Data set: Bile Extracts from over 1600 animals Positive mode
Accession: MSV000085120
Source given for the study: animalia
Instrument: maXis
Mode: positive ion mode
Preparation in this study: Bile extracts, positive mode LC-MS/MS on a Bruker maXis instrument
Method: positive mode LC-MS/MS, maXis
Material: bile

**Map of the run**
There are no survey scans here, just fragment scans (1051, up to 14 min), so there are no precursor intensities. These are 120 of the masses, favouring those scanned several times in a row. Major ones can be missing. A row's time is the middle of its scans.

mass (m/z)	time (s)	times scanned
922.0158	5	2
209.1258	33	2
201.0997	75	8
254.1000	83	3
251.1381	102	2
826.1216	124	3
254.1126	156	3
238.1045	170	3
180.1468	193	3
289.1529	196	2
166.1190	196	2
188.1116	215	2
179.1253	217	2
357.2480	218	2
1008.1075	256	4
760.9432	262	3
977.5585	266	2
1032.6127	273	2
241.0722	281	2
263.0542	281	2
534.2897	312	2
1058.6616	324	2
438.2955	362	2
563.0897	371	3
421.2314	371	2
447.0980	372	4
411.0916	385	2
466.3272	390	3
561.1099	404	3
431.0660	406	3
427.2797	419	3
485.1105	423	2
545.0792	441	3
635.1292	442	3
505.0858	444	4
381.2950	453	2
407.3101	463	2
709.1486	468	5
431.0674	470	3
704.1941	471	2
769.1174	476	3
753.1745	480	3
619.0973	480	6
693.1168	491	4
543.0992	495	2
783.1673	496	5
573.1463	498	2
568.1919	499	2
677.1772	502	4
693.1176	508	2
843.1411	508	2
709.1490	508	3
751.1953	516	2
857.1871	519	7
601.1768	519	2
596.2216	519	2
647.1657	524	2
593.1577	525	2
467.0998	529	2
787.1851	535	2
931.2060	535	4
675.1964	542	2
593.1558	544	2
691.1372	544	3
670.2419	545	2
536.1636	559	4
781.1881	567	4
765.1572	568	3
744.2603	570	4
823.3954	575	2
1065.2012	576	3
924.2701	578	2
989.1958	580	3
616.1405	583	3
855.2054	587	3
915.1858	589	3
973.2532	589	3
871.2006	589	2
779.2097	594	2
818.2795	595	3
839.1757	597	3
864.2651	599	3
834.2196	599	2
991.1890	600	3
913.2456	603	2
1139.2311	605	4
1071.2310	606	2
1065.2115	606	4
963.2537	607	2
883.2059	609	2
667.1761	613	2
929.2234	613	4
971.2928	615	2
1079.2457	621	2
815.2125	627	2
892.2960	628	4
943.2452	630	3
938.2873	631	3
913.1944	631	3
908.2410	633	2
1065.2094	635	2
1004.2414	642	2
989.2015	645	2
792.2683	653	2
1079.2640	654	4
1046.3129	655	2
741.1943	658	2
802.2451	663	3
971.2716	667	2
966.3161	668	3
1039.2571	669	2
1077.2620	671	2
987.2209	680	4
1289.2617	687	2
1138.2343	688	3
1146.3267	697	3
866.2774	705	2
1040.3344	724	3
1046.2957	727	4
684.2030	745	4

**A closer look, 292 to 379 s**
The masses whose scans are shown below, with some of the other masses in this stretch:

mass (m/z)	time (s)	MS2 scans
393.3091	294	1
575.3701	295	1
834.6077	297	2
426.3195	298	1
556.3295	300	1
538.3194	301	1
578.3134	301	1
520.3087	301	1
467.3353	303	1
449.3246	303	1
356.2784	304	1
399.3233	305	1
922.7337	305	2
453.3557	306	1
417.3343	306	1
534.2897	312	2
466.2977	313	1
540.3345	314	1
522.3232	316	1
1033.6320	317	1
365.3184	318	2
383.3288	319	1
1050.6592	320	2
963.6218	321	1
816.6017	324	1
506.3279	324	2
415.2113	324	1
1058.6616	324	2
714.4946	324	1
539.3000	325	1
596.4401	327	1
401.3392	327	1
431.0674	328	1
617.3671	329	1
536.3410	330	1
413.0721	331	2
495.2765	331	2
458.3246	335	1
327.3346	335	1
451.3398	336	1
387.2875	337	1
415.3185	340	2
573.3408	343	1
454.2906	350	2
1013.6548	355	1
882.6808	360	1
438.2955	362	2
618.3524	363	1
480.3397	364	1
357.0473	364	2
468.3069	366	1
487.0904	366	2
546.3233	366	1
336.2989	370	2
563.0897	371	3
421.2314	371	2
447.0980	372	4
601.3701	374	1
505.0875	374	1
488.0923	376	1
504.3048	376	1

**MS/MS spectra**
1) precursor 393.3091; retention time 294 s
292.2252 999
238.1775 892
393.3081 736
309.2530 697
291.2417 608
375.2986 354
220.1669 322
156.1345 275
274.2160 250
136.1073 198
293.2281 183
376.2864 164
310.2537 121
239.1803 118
Ion C23H41N2O3+, likely [M+H]+ of C23H40N2O3; structure open. Confidence 0.72.
Structure candidates for C23H40N2O3 [M+H]+, most likely first: CCCC12CN(C(=O)CC(C)C)CC(CCC)(CN(C(=O)CC(C)C)C1)C2=O: 20% | CC(C)CC(=O)N1CC2(C(C)C)CN(C(=O)CC(C)C)CC(C(C)C)(C1)C2=O: 15% | CC1(O)CCC2(CCC(=O)NC3CC3)C(NC3CCOCC3)CC(C)(C)C2C1: 4% | other: 61%
Peaks: 220.1669 C14H22NO+ | 238.1775 C14H24NO2+ | 274.2160 C18H28NO+ | 291.2417 C18H31N2O+ | 292.2252 C18H30NO2+ | 375.2986 C23H39N2O2+ (loss of H2O) | 393.3081 C23H41N2O3+ (precursor)

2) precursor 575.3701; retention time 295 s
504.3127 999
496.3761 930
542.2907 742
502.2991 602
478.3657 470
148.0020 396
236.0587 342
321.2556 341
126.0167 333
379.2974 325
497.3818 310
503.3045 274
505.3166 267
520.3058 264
[M+NH4]+ of C29H51NO7S; a weak lead is CC(CCCC(C)C1CCC2C3C(O)CC4CC(O)CCC4(C)C3CC(O)C12C)C(=O)NCCS(=O)(=O)O or something close to it. Confidence 0.51. Class: Steroids and steroid derivatives. A better scan would help confirm this.
Structure candidates for C29H51NO7S [M+NH4]+, most likely first: CC(CCCC(C)C1CCC2C3C(O)CC4CC(O)CCC4(C)C3CC(O)C12C)C(=O)NCCS(=O)(=O)O: 21% | CC(CCCC(C)C1CCC2C3C(O)CC4CC(O)CC(O)C4(C)C3CCC12C)C(=O)NCCS(=O)(=O)O: 3% | other: 76%
Peaks: 126.0167 C5H4NO3+ | 321.2556 C16H37N2O2S+ | 504.3127 C29H46NO4S+

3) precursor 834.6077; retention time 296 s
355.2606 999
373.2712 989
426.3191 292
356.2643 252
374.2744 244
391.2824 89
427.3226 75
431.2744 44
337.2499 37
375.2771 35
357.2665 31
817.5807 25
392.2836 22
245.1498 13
The ion is C48H84NO10+. Confidence 0.97. Class: Steroids and steroid derivatives.
Peaks: 355.2606 C24H35O2+ | 373.2712 C24H37O3+ | 391.2824 C24H39O4+ | 426.3191 C24H44NO5+ | 431.2744 C26H39O5+

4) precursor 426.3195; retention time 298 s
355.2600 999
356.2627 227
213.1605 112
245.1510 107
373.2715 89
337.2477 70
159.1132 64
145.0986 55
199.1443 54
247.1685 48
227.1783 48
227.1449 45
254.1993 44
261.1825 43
[M+NH4]+ of C24H40O5; best candidate, uncertain: cholic acid, CC(CCC(=O)O)C1CCC2C3C(O)CC4CC(O)CCC4(C)C3CC(O)C12C. Confidence 0.54. Class: Steroids and steroid derivatives. A better scan would help confirm this.
Structure candidates for C24H40O5 [M+NH4]+, most likely first: cholic acid, CC(CCC(=O)O)C1CCC2C3C(O)CC4CC(O)CCC4(C)C3CC(O)C12C: 54% | Muricholic acid, CC(CCC(=O)O)C1CCC2C3C(O)C(O)C4CC(O)CCC4(C)C3CCC12C: 6% | other: 40%
Peaks: 213.1605 C16H21+ | 227.1783 C17H23+ | 337.2477 C24H33O+ | 355.2600 C24H35O2+ | 373.2715 C24H37O3+ (loss of 2 H2O + NH3)

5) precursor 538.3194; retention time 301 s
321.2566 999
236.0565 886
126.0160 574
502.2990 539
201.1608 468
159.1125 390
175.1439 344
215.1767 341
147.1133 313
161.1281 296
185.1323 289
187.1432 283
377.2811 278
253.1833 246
The ion is C29H48NO6S+. Confidence 0.99. Class: Steroids and steroid derivatives.
Peaks: 185.1323 C14H17+ | 201.1608 C15H21+ | 215.1767 C16H23+ | 236.0565 C8H14NO5S+ | 377.2811 C27H37O+

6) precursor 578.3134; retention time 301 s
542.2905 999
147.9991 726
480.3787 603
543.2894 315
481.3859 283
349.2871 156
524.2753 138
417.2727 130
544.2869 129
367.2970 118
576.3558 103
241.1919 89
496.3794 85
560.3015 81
Ion formula probably C29H49NNaO7S+. Confidence 0.54. Class: Steroids and steroid derivatives.
Peaks: 147.9991 C5H3NNaO3+ | 560.3015 C29H47NNaO6S+ (loss of H2O)

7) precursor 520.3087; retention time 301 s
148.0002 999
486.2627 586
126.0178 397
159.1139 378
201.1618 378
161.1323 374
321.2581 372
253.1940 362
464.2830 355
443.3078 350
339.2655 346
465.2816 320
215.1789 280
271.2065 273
Ion formula probably C29H46NO5S+. This ion alone may not settle the call. Confidence 0.66.
Peaks: 126.0178 C5H4NO3+ | 161.1323 C12H17+ | 201.1618 C15H21+ | 215.1789 C16H23+ | 253.1940 C19H25+ | 271.2065 C16H31OS+ | 321.2581 C21H37S+ | 339.2655 C24H35O+ | 486.2627 C28H40NO4S+

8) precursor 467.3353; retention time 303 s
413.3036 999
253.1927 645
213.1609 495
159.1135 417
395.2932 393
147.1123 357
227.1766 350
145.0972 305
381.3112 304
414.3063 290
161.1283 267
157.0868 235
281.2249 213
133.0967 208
Putatively Varanic acid (C27H46O6, [M+H]+): CC(CCC(O)C(C)C(=O)O)C1CCC2C3C(O)CC4CC(O)CCC4(C)C3CC(O)C12C Isomers are not excluded.
Peaks: 213.1609 C16H21+ | 227.1766 C17H23+ | 253.1927 C19H25+ | 395.2932 C27H39O2+ | 413.3036 C27H41O3+ (loss of 3 H2O)

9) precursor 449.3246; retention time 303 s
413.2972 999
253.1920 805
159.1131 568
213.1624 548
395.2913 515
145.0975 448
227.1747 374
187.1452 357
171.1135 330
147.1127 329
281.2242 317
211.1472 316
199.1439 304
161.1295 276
The ion is C27H45O5+. A better scan would help confirm this. Some main peaks are unassigned, so the spectrum may be mixed.

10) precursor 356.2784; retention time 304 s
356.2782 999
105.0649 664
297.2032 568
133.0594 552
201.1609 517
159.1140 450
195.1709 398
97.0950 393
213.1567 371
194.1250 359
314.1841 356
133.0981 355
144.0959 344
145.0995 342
Ion formula probably C20H38NO4+. Some main peaks are unassigned, so the spectrum may be mixed.

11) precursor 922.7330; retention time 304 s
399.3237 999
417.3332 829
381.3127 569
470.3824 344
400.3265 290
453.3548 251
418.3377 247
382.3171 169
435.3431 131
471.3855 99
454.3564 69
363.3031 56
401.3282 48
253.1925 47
[2M+NH4]+ of C27H48O5; a weak lead is 5beta-Bufol, CC(CCCC(C)(O)CO)C1CCC2C3C(O)CC4CC(O)CCC4(C)C3CC(O)C12C or something close to it. Confidence 0.62. Class: Steroids and steroid derivatives. This ion alone may not settle the call.
Peaks: 253.1925 C19H25+ | 363.3031 C27H39+ | 381.3127 C27H41O+ | 399.3237 C27H43O2+ | 417.3332 C27H45O3+ | 435.3431 C27H47O4+ | 453.3548 C27H49O5+ | 470.3824 C27H52NO5+

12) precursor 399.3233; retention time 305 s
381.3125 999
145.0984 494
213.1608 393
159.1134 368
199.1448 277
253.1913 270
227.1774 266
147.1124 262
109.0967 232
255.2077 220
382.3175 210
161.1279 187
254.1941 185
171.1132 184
The ion is C27H43O2+. A better scan would help confirm this. Some main peaks are unassigned, so the spectrum may be mixed.

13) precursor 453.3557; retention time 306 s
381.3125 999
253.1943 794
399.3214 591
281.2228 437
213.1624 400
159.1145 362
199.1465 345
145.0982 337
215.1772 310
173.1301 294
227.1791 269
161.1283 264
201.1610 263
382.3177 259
Appears at about the same time as scan 11, and together they fit one molecule, C27H48O5, as [2M+NH4]+ there and [M+H]+ here. So this ion is probably C27H49O5+.

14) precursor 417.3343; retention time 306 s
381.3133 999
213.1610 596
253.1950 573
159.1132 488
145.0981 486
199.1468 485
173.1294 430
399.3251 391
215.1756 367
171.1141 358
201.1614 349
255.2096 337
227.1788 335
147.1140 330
Elutes with scan 11, and together they fit one molecule, C27H48O5, as [2M+NH4]+ there and [M+H-2H2O]+ here. That would make the ion C27H45O3+.

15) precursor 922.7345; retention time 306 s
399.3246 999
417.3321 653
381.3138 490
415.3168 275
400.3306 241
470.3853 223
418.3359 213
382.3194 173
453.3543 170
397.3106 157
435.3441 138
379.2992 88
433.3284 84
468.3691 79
[2M+NH4]+ of C27H48O5; a weak lead is 5beta-Bufol, CC(CCCC(C)(O)CO)C1CCC2C3C(O)CC4CC(O)CCC4(C)C3CC(O)C12C or something close to it. Confidence 0.62. Class: Steroids and steroid derivatives. This ion alone may not settle the call.
Peaks: 379.2992 C27H39O+ | 381.3138 C27H41O+ | 399.3246 C27H43O2+ | 415.3168 C27H43O3+ | 417.3321 C27H45O3+ | 433.3284 C27H45O4+ | 435.3441 C27H47O4+ | 453.3543 C27H49O5+ | 470.3853 C35H50+•

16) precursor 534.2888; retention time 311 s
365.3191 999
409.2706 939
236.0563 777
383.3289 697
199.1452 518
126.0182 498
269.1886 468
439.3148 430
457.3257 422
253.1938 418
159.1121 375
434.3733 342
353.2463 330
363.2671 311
Ion formula probably C27H45NNaO6S+. A better scan would help confirm this. Confidence 0.71.
Peaks: 126.0182 C5H4NO3+ | 365.3191 C24H45S+ | 439.3148 C27H44NaO3+ (loss of HNO3S)

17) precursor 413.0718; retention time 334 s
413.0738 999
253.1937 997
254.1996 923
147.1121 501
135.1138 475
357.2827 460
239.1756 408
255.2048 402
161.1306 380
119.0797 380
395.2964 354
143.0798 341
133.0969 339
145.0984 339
By mass alone: 119.0797 C4H11N2O2+.

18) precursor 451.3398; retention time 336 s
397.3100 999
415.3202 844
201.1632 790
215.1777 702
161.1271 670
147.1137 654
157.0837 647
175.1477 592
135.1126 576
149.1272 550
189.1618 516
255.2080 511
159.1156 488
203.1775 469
Level 2: C27H46O5 | [M+H]+ | CC(CCC(O)C(C)C(=O)O)C1CCC2C3C(O)CC4CC(O)CCC4(C)C3CCC12C A positional isomer or stereoisomer could give the same spectrum.
Peaks: 157.0837 C8H13O3+ | 159.1156 C12H15+ | 175.1477 C13H19+ | 189.1618 C14H21+ | 201.1632 C15H21+ | 203.1775 C15H23+ | 215.1777 C16H23+ | 397.3100 C27H41O2+ (loss of 3 H2O) | 415.3202 C27H43O3+ (loss of 2 H2O)

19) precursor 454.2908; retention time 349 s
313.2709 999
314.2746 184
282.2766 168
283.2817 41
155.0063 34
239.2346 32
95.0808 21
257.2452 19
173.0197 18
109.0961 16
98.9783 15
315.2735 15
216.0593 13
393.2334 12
Fragments are those of a lysophosphatidylethanolamine. Mass fits LPE 16:0, C21H44NO7P, as [M+H]+.
Peaks: 282.2766 C18H36NO+ | 313.2709 C19H37O3+

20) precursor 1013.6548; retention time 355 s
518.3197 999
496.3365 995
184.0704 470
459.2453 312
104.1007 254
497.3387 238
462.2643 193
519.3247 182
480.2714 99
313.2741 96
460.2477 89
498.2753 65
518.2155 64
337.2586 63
The ion is C48H100N2NaO14P2+. Confidence 0.96. Class: Glycerophospholipids.

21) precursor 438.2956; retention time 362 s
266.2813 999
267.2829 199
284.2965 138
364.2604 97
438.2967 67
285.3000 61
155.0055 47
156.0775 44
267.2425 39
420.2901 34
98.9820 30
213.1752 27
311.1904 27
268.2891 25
Ion C21H45NO6P+, likely [M+H]+ of C21H44NO6P; structure open. Confidence 0.94. Class: Glycerophospholipids.
Peaks: 156.0775 C4H15NO3P+ | 266.2813 C18H36N+ | 364.2604 C18H39NO4P+ (loss of C3H6O2) | 438.2967 C21H45NO6P+ (precursor)

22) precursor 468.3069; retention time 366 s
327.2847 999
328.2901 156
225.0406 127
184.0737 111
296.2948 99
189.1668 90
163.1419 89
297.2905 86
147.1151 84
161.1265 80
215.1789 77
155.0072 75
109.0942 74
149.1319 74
The ion is C22H47NO7P+. Confidence 0.99. Class: Glycerophospholipids.
Peaks: 147.1151 C11H15+ | 149.1319 C11H17+ | 215.1789 C16H23+ | 296.2948 C19H38NO+ | 327.2847 C20H39O3+

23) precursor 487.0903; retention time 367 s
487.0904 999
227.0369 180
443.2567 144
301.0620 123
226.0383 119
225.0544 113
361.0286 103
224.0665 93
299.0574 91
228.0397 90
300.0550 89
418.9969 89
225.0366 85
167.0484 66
No annotation.

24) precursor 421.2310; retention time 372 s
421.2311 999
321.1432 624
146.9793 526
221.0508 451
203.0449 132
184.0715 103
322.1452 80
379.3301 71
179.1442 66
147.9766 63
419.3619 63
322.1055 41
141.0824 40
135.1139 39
Ion C18H39NaO7P+, likely [M+Na]+ of C18H39O7P; structure open. Confidence 0.93. Class: Organic phosphoric acids and derivatives.
Structure candidates for C18H39O7P [M+Na]+, most likely first: Tri(butoxyethyl)phosphate, CCCCOCCOP(=O)(OCCOCCCC)OCCOCCCC: 16% | other: 84%
Peaks: 146.9793 C2H5NaO4P+ | 321.1432 C12H27NaO6P+

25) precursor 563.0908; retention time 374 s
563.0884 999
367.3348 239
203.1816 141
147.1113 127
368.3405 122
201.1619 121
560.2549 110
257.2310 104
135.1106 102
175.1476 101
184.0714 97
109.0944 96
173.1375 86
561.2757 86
By mass alone: 173.1375 C7H17N4O+, 147.1113 C6H15N2O2+, 135.1106 C5H15N2O2+.

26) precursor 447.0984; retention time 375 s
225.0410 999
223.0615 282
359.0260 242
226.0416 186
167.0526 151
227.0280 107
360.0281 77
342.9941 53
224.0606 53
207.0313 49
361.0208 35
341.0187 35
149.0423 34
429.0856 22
Likely siloxane background ion. Confidence 0.95.

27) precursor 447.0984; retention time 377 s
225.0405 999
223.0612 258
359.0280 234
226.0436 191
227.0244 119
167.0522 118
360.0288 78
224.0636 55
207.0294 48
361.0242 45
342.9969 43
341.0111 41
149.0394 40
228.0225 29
Likely siloxane background ion. Confidence 0.95.

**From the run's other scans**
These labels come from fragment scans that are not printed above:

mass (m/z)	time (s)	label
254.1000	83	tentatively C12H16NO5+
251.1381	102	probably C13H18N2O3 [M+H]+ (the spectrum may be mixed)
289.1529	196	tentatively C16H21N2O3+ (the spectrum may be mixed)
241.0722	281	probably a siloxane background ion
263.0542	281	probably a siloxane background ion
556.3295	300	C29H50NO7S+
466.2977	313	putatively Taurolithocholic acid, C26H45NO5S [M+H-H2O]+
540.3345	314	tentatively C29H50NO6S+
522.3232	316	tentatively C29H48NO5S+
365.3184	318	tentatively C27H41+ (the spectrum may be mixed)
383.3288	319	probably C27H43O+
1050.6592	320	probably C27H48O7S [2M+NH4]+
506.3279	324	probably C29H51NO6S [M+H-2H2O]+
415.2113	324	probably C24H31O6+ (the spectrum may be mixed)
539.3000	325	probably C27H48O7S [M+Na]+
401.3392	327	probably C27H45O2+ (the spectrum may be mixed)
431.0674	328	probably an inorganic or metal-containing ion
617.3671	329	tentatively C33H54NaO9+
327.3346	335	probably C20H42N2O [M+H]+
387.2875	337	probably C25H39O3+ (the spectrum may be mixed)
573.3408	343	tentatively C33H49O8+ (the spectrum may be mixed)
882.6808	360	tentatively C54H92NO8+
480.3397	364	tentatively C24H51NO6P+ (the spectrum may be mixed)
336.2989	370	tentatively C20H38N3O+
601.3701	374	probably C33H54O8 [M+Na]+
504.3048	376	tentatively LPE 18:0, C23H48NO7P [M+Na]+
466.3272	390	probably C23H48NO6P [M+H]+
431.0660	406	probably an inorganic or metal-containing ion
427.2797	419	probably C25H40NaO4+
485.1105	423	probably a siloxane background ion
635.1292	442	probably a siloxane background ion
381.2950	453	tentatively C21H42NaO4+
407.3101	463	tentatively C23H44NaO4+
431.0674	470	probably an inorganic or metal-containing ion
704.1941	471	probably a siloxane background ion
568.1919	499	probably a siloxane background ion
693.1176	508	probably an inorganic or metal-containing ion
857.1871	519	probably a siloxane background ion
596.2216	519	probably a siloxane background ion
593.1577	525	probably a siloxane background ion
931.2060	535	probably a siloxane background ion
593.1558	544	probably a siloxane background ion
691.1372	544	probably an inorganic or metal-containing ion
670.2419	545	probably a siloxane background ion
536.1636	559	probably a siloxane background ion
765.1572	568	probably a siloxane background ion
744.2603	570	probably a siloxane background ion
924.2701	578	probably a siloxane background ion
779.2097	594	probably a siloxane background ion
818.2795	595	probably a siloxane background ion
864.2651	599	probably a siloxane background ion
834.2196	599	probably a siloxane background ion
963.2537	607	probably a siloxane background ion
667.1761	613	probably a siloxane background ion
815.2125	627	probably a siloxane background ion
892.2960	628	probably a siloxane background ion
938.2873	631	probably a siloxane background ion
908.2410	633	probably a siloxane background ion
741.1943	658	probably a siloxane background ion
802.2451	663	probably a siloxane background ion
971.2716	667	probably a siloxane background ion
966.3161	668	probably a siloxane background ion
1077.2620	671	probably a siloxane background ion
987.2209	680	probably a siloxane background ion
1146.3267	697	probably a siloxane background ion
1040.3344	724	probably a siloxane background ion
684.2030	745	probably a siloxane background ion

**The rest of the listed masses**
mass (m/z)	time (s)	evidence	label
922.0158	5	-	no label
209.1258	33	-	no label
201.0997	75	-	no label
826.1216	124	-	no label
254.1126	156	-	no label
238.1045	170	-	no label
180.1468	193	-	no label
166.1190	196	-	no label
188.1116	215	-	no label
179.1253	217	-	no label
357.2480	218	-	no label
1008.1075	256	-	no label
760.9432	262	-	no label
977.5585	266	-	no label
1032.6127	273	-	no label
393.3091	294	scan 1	probably C23H40N2O3 [M+H]+
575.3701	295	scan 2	tentatively CC(CCCC(C)C1CCC2C3C(O)CC4CC(O)CCC4(C)C3CC(O)C12C)C(=O)NCCS(=O)(=O)O or an isomer, C29H51NO7S [M+NH4]+
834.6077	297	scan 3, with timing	probably [2M+NH4]+ of the molecule that gives 426.3195 (tentatively cholic acid)
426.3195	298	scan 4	tentatively cholic acid, C24H40O5 [M+NH4]+
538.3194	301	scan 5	C29H48NO6S+
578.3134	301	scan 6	tentatively C29H49NNaO7S+
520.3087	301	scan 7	tentatively C29H46NO5S+
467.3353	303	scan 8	putatively Varanic acid, C27H46O6 [M+H]+
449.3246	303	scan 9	probably C27H45O5+ (the spectrum may be mixed)
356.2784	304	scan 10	tentatively C20H38NO4+ (the spectrum may be mixed)
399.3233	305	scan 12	probably C27H43O2+ (the spectrum may be mixed)
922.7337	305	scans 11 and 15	tentatively 5beta-Bufol or an isomer, C27H48O5 [2M+NH4]+
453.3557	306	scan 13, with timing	probably [M+H]+ of the molecule that gives 922.7337 (tentatively 5beta-Bufol or an isomer)
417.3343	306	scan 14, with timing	probably [M+H-2H2O]+ of the molecule that gives 922.7337 (tentatively 5beta-Bufol or an isomer)
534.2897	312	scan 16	tentatively C27H45NNaO6S+
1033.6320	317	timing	probably [2M+H]+ of the molecule that gives 1050.6592 (C27H48O7S)
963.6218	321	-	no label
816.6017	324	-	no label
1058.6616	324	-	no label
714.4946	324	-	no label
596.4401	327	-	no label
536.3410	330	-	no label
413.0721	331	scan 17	no label
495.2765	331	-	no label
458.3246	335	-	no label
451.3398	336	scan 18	putatively CC(CCC(O)C(C)C(=O)O)C1CCC2C3C(O)CC4CC(O)CCC4(C)C3CCC12C, C27H46O5 [M+H]+
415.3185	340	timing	probably [M+H-2H2O]+ of the molecule that gives 451.3398 (C27H46O5)
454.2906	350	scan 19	LPE 16:0, C21H44NO7P [M+H]+
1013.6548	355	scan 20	C48H100N2NaO14P2+
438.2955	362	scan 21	probably C21H44NO6P [M+H]+
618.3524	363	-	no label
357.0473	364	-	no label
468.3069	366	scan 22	C22H47NO7P+
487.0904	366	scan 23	no label
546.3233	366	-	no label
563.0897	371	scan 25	no label
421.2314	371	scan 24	probably C18H39O7P [M+Na]+
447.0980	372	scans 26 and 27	probably a siloxane background ion
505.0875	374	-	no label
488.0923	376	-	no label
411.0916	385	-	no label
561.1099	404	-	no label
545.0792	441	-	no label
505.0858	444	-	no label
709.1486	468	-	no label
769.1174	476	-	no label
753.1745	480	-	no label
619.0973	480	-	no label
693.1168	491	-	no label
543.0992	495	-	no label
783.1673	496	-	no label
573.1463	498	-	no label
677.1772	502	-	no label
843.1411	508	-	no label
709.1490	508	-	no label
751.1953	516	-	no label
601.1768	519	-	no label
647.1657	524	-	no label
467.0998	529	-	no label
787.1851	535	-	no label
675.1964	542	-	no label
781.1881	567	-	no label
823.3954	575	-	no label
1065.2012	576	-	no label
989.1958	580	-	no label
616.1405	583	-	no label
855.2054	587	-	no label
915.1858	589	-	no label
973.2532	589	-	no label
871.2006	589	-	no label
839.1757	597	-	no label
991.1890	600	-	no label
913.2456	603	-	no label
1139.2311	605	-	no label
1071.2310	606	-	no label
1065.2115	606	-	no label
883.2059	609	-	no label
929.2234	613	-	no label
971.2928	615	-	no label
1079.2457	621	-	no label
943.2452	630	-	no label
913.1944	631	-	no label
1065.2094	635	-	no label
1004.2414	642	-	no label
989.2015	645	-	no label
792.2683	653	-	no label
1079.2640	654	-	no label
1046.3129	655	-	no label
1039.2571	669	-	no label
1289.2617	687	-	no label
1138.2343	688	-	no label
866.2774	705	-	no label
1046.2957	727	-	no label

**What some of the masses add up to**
- At 298 s, 2 masses probably come from one molecule, tentatively cholic acid (C24H40O5): 426.3195 [M+NH4]+ and 834.6077 [2M+NH4]+.
- At 305 s, 3 masses probably come from one molecule, tentatively 5beta-Bufol or an isomer (C27H48O5): 922.7337 [2M+NH4]+, 453.3557 [M+H]+ and 417.3343 [M+H-2H2O]+.
- At 320 s, 2 masses probably come from one molecule, C27H48O7S: 1050.6592 [2M+NH4]+ and 1033.6320 [2M+H]+.
- At 336 s, 2 masses probably come from one molecule, putatively CC(CCC(O)C(C)C(=O)O)C1CCC2C3C(O)CC4CC(O)CCC4(C)C3CCC12C (C27H46O5): 451.3398 [M+H]+ and 415.3185 [M+H-2H2O]+.